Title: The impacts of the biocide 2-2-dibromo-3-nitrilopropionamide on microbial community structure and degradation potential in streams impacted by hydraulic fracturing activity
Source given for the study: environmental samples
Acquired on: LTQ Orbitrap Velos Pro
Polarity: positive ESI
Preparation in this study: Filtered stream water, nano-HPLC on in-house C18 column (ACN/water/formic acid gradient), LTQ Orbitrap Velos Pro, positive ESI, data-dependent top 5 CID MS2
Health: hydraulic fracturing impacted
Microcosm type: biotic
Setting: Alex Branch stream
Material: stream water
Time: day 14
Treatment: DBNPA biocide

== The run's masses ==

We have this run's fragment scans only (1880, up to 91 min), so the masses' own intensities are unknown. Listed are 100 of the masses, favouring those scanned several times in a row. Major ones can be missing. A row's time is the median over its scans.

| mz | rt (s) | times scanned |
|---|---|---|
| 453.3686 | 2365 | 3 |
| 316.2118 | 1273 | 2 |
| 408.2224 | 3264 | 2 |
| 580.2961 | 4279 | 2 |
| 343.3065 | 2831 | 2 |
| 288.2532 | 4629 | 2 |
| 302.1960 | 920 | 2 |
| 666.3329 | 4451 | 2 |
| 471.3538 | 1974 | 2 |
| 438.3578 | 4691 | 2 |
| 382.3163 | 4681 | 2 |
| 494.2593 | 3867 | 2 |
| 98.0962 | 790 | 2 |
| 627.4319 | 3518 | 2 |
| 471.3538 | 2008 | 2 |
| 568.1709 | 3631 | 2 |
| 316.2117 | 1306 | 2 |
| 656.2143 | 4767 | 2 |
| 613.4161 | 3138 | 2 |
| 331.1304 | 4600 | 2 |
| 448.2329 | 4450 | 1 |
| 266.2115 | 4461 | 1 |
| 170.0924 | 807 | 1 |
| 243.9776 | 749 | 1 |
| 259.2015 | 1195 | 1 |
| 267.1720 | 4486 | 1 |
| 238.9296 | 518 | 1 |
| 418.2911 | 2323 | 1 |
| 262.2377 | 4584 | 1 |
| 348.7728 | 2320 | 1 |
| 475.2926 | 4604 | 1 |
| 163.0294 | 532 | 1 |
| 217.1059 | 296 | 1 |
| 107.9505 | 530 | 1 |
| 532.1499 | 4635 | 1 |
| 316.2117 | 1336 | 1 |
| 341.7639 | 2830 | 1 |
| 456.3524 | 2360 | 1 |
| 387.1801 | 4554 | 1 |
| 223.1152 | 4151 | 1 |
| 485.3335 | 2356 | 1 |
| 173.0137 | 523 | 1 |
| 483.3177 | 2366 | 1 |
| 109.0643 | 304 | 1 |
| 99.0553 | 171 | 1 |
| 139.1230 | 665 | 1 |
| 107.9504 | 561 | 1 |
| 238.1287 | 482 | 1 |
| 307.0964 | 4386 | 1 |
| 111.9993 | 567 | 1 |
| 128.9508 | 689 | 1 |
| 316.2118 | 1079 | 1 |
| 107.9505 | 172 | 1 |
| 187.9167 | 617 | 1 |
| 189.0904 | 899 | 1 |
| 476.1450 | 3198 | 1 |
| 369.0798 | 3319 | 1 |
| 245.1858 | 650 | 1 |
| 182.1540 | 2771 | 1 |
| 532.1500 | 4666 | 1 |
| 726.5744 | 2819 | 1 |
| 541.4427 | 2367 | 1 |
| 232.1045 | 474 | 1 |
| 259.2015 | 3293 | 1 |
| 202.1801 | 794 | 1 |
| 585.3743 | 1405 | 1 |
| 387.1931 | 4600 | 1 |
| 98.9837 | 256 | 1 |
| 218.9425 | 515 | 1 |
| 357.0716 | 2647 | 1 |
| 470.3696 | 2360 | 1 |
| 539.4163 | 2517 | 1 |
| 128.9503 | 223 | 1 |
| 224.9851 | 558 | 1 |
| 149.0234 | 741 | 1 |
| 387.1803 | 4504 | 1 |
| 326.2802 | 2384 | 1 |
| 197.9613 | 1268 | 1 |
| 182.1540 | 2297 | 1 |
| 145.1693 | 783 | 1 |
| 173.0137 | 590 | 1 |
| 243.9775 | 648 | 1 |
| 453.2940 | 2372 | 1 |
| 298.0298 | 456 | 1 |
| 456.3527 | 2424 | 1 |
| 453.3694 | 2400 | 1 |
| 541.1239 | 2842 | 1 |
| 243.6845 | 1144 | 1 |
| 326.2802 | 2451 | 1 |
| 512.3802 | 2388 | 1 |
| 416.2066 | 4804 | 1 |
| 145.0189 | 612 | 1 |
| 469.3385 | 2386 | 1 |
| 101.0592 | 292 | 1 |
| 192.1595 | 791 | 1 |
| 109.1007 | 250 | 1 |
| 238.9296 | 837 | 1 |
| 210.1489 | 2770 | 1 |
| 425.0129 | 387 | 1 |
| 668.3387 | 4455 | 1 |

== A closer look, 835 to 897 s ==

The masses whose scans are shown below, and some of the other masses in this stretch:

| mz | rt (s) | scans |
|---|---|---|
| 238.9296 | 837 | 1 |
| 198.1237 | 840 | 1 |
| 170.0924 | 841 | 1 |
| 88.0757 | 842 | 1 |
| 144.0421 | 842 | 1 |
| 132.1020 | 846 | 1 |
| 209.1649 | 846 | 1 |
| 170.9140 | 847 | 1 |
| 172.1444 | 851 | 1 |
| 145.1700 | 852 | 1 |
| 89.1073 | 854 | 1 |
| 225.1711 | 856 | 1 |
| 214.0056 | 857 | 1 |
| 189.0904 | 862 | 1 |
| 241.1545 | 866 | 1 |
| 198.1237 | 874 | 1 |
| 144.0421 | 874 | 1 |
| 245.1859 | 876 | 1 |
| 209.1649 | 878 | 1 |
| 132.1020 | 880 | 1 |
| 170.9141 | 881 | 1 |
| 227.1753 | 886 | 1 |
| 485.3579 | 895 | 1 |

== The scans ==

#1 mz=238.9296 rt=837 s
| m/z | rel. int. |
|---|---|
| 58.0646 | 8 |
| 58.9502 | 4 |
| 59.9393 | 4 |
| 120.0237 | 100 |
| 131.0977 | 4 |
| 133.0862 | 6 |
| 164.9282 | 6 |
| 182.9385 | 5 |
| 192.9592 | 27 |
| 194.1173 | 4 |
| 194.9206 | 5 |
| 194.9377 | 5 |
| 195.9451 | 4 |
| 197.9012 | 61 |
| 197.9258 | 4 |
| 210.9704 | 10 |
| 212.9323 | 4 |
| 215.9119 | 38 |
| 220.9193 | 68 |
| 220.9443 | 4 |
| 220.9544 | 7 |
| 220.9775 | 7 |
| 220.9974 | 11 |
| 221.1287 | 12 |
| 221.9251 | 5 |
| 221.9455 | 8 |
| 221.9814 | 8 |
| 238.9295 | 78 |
Likely inorganic or metal-containing ion.

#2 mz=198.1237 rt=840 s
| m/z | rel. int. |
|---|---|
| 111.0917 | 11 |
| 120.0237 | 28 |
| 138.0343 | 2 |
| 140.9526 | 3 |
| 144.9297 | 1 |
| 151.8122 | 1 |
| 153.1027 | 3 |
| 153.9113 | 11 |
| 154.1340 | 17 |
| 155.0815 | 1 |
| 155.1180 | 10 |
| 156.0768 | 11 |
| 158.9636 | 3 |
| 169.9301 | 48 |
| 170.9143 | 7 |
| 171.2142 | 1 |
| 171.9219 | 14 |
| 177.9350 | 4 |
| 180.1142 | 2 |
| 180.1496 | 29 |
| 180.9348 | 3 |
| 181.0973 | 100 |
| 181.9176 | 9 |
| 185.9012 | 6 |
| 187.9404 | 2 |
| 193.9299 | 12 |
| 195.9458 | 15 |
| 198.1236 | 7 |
Likely formula C9H15N3O2 ([M+H]+, ion C9H16N3O2+). Some main peaks are unassigned, so the spectrum may be mixed.

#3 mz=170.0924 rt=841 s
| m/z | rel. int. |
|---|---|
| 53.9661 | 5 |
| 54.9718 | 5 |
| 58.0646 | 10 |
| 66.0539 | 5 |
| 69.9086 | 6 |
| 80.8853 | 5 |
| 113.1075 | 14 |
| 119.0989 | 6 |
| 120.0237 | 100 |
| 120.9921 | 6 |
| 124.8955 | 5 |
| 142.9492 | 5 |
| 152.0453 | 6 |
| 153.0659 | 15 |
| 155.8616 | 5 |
Likely formula C7H11N3O2 ([M+H]+, ion C7H12N3O2+). Some main peaks are unassigned, so the spectrum may be mixed.

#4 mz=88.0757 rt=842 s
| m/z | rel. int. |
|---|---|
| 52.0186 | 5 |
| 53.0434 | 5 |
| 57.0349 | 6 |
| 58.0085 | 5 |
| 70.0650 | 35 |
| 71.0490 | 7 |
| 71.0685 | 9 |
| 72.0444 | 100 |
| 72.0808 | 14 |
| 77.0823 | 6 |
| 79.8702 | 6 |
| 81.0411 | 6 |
The ion is C4H10NO+.
Peak formulas, by exact mass:
m/z 72.0444 C3H6NO+ (loss of CH4)
m/z 71.0490 C4H7O+ (loss of NH3)
m/z 70.0650 C4H8N+ (loss of H2O)
Ranked candidates for C4H9NO [M+H]+:
Dimethylacetamide, CC(=O)N(C)C (14%)
Isobutyramide, CC(C)C(N)=O (13%)
1-amino-2-methylcyclopropan-1-ol, CC1CC1(N)O (7%)
2-amino-2-methylcyclopropan-1-ol, CC1(N)CC1O (5%)
Butyramide, CCCC(N)=O (3%)
none of these (58%)

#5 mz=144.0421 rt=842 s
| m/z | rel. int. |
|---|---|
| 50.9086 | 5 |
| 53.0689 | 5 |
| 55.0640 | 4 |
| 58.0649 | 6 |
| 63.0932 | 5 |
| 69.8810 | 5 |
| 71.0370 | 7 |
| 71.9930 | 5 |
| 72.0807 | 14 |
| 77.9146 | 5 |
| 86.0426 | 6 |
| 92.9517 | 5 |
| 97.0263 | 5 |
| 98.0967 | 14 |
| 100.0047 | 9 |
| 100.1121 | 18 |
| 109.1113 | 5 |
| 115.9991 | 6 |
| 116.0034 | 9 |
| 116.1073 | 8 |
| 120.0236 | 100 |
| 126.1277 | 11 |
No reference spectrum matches. No formula scored well.

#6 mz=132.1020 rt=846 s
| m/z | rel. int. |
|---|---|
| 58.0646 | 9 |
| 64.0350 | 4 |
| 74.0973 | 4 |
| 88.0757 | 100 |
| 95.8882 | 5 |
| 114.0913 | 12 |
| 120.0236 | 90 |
Likely formula C6H13NO2 ([M+H]+, ion C6H14NO2+).
Peak formulas, by exact mass:
m/z 114.0913 C6H12NO+ (loss of H2O)
m/z 88.0757 C4H10NO+ (loss of C2H4O)
m/z 74.0973 C4H12N+ (loss of C2H2O2)
m/z 58.0646 C3H8N+ (loss of C3H6O2)
Ranked candidates for C6H13NO2 [M+H]+:
4-(2-Hydroxyethyl)morpholine, OCCN1CCOCC1 (41%)
none of these (59%)

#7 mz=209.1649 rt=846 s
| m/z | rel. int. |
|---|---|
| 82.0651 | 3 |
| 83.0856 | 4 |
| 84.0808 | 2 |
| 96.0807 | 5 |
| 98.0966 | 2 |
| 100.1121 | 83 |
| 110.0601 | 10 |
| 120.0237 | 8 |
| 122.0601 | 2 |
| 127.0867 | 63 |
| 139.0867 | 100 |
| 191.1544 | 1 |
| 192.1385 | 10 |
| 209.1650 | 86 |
Likely formula C12H20N2O ([M+H]+, ion C12H21N2O+).
Peak formulas, by exact mass:
m/z 209.1650 C12H21N2O+ (precursor)
m/z 192.1385 C12H18NO+ (loss of NH3)
m/z 139.0867 C7H11N2O+ (loss of C5H10)
m/z 127.0867 C6H11N2O+ (loss of C6H10)
m/z 110.0601 C6H8NO+ (loss of C6H13N)
m/z 100.1121 C6H14N+
m/z 96.0807 C6H10N+
m/z 83.0856 C6H11+

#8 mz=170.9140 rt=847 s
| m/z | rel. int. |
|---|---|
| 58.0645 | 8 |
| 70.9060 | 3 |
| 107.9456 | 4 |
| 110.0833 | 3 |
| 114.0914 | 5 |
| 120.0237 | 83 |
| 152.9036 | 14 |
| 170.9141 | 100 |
Likely inorganic or metal-containing ion. A better scan would help confirm this.

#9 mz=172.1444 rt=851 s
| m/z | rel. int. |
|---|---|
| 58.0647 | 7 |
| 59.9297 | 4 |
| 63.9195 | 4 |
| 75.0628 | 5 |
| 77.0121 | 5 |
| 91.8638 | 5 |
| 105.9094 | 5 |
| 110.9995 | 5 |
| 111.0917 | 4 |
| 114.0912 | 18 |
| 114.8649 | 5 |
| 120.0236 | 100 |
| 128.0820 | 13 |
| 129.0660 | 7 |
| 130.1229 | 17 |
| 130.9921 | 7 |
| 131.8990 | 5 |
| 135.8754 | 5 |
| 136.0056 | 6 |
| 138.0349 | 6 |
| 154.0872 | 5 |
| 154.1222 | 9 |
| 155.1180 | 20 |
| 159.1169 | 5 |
The ion is C8H18N3O+. Some main peaks are unassigned, so the spectrum may be mixed.

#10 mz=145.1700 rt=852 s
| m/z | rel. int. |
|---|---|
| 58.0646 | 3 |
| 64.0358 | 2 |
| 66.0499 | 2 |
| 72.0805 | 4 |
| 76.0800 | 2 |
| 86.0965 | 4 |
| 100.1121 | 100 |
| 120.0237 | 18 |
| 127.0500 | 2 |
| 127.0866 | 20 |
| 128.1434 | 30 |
Likely formula C8H20N2 ([M+H]+, ion C8H21N2+).
Peak formulas, by exact mass:
m/z 128.1434 C8H18N+ (loss of NH3)
m/z 100.1121 C6H14N+ (loss of C2H7N)
m/z 86.0965 C5H12N+ (loss of C3H9N)

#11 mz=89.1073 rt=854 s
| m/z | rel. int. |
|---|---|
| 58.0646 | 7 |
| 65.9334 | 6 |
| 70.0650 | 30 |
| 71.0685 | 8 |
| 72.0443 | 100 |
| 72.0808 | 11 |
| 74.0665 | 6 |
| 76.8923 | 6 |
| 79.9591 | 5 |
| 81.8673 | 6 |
Ion formula probably C4H13N2+. Some main peaks are unassigned, so the spectrum may be mixed.

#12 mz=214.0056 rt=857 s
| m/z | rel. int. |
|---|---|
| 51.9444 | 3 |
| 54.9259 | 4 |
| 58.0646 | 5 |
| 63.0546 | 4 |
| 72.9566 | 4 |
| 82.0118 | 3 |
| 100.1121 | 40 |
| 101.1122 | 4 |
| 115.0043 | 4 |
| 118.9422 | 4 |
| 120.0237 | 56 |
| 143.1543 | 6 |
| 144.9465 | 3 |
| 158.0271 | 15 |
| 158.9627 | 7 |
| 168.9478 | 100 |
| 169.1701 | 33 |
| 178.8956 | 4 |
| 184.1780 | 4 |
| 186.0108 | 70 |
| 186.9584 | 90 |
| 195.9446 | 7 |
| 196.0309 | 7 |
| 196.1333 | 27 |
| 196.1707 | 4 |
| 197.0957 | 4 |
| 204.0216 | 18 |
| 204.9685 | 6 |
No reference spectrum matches. No formula scored well. Precursor loses CO to 186.0108, C2H7N to 168.9478.

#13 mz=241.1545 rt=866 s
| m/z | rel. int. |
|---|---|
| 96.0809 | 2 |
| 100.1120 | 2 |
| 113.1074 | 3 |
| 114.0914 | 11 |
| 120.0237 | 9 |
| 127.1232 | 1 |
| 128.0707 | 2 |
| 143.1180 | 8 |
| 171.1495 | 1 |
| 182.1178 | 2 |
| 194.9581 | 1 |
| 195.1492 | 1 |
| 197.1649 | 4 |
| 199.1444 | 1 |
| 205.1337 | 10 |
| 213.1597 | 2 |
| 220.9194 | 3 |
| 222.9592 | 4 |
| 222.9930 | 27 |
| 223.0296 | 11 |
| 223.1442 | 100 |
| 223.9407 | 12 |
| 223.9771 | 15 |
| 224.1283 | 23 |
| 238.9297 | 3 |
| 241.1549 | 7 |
Likely formula C12H20N2O3 ([M+H]+, ion C12H21N2O3+).
Peak formulas, by exact mass:
m/z 241.1549 C12H21N2O3+ (precursor)
m/z 224.1283 C12H18NO3+ (loss of NH3)
m/z 223.1442 C12H19N2O2+ (loss of H2O)
m/z 205.1337 C12H17N2O+ (loss of 2 H2O)
m/z 143.1180 C7H15N2O+ (loss of C5H6O2)
m/z 114.0914 C6H12NO+

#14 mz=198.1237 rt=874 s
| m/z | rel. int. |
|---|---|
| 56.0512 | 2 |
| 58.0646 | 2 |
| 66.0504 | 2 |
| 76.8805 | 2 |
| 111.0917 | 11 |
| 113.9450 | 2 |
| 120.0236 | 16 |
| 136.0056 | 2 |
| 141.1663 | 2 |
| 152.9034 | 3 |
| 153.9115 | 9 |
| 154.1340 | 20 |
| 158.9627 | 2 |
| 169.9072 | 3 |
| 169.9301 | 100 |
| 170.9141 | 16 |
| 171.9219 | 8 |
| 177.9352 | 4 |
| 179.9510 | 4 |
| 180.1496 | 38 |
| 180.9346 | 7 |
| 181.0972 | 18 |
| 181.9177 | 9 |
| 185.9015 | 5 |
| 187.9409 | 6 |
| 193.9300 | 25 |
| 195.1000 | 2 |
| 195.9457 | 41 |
Ion formula probably C9H16N3O2+. Some main peaks are unassigned, so the spectrum may be mixed.

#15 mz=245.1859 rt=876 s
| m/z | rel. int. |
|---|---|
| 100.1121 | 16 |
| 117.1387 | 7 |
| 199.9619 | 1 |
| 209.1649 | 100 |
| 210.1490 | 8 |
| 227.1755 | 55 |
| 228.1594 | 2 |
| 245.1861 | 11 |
Likely formula C12H24N2O3 ([M+H]+, ion C12H25N2O3+).
Peak formulas, by exact mass:
m/z 245.1861 C12H25N2O3+ (precursor)
m/z 227.1755 C12H23N2O2+ (loss of H2O)
m/z 210.1490 C12H20NO2+ (loss of H2O + NH3)
m/z 209.1649 C12H21N2O+ (loss of 2 H2O)
m/z 117.1387 C6H17N2+
m/z 100.1121 C6H14N+
Ranked candidates for C12H24N2O3 [M+H]+:
6-(6-aminohexylamino)-6-oxohexanoic acid, NCCCCCCNC(=O)CCCCC(=O)O (in silico) (14%)
none of these (86%)

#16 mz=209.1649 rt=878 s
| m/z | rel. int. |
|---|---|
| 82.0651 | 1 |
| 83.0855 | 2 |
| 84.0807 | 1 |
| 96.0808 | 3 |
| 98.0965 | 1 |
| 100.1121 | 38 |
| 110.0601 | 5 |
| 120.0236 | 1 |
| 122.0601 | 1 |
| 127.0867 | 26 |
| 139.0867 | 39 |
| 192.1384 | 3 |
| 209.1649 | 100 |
The ion is C12H21N2O+. May be an in-source fragment.
Peak formulas, by exact mass:
m/z 209.1649 C12H21N2O+ (precursor)
m/z 192.1384 C12H18NO+ (loss of NH3)
m/z 139.0867 C7H11N2O+ (loss of C5H10)
m/z 127.0867 C6H11N2O+ (loss of C6H10)
m/z 110.0601 C6H8NO+ (loss of C6H13N)
m/z 100.1121 C6H14N+
m/z 96.0808 C6H10N+
m/z 83.0855 C6H11+

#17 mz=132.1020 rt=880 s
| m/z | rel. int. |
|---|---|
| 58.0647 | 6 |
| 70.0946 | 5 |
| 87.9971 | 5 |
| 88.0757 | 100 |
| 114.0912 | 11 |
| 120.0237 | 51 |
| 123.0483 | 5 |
Likely formula C6H13NO2 ([M+H]+, ion C6H14NO2+).
Peak formulas, by exact mass:
m/z 114.0912 C6H12NO+ (loss of H2O)
m/z 88.0757 C4H10NO+ (loss of C2H4O)
m/z 58.0647 C3H8N+ (loss of C3H6O2)
Ranked candidates for C6H13NO2 [M+H]+:
4-(2-Hydroxyethyl)morpholine, OCCN1CCOCC1 (41%)
none of these (59%)

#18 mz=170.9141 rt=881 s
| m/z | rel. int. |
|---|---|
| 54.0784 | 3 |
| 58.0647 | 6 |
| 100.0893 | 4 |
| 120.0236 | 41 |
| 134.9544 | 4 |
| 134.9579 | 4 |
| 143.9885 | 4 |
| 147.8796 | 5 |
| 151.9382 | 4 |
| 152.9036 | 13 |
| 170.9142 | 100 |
Likely inorganic or metal-containing ion. A better scan would help confirm this.

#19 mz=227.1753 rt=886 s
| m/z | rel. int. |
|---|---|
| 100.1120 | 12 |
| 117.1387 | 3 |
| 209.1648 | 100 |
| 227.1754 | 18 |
Likely formula C12H22N2O2 ([M+H]+, ion C12H23N2O2+).
Peak formulas, by exact mass:
m/z 227.1754 C12H23N2O2+ (precursor)
m/z 209.1648 C12H21N2O+ (loss of H2O)
m/z 100.1120 C6H14N+
Ranked candidates for C12H22N2O2 [M+H]+:
1,8-diazacyclotetradecane-2,7-dione, O=C1CCCCC(=O)NCCCCCCN1 (23%)
none of these (77%)

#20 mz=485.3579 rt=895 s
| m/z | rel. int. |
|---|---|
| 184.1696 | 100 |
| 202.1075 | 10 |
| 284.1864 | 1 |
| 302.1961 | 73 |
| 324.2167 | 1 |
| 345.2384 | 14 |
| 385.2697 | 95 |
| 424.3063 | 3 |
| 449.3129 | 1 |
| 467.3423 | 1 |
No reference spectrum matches. Formula candidates: C26H49N2O6+, score 0.47.

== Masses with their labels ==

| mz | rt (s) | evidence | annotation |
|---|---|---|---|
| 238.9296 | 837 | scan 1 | probably an inorganic or metal-containing ion |
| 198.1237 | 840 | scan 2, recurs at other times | probably C9H15N3O2 [M+H]+ (the spectrum may be mixed) (perhaps background, or a peak's tail) |
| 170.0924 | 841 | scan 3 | probably C7H11N3O2 [M+H]+ (the spectrum may be mixed) |
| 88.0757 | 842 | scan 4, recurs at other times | C4H10NO+ (perhaps background, or a peak's tail) |
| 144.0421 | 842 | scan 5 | no label |
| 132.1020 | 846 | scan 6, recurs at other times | probably C6H13NO2 [M+H]+ (perhaps background, or a peak's tail) |
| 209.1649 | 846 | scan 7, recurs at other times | probably C12H20N2O [M+H]+ (perhaps background, or a peak's tail) |
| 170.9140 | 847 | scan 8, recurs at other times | probably an inorganic or metal-containing ion (perhaps background, or a peak's tail) |
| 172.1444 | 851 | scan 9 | probably C8H18N3O+ (the spectrum may be mixed) |
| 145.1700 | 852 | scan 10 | probably C8H20N2 [M+H]+ |
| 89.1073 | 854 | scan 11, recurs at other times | tentatively C4H13N2+ (the spectrum may be mixed) (perhaps background, or a peak's tail) |
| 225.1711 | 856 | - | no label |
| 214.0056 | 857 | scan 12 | no label |
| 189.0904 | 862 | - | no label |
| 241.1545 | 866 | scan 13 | probably C12H20N2O3 [M+H]+ |
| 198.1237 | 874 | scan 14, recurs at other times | tentatively C9H16N3O2+ (the spectrum may be mixed) (perhaps background, or a peak's tail) |
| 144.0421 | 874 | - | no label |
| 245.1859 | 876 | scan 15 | probably C12H24N2O3 [M+H]+ |
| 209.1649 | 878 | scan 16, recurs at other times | C12H21N2O+ (perhaps background, or a peak's tail) |
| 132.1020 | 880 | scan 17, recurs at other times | probably C6H13NO2 [M+H]+ (perhaps background, or a peak's tail) |
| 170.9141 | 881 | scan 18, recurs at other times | probably an inorganic or metal-containing ion (perhaps background, or a peak's tail) |
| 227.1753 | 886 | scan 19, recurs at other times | probably C12H22N2O2 [M+H]+ (perhaps background, or a peak's tail) |
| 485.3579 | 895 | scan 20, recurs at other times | no label (perhaps background, or a peak's tail) |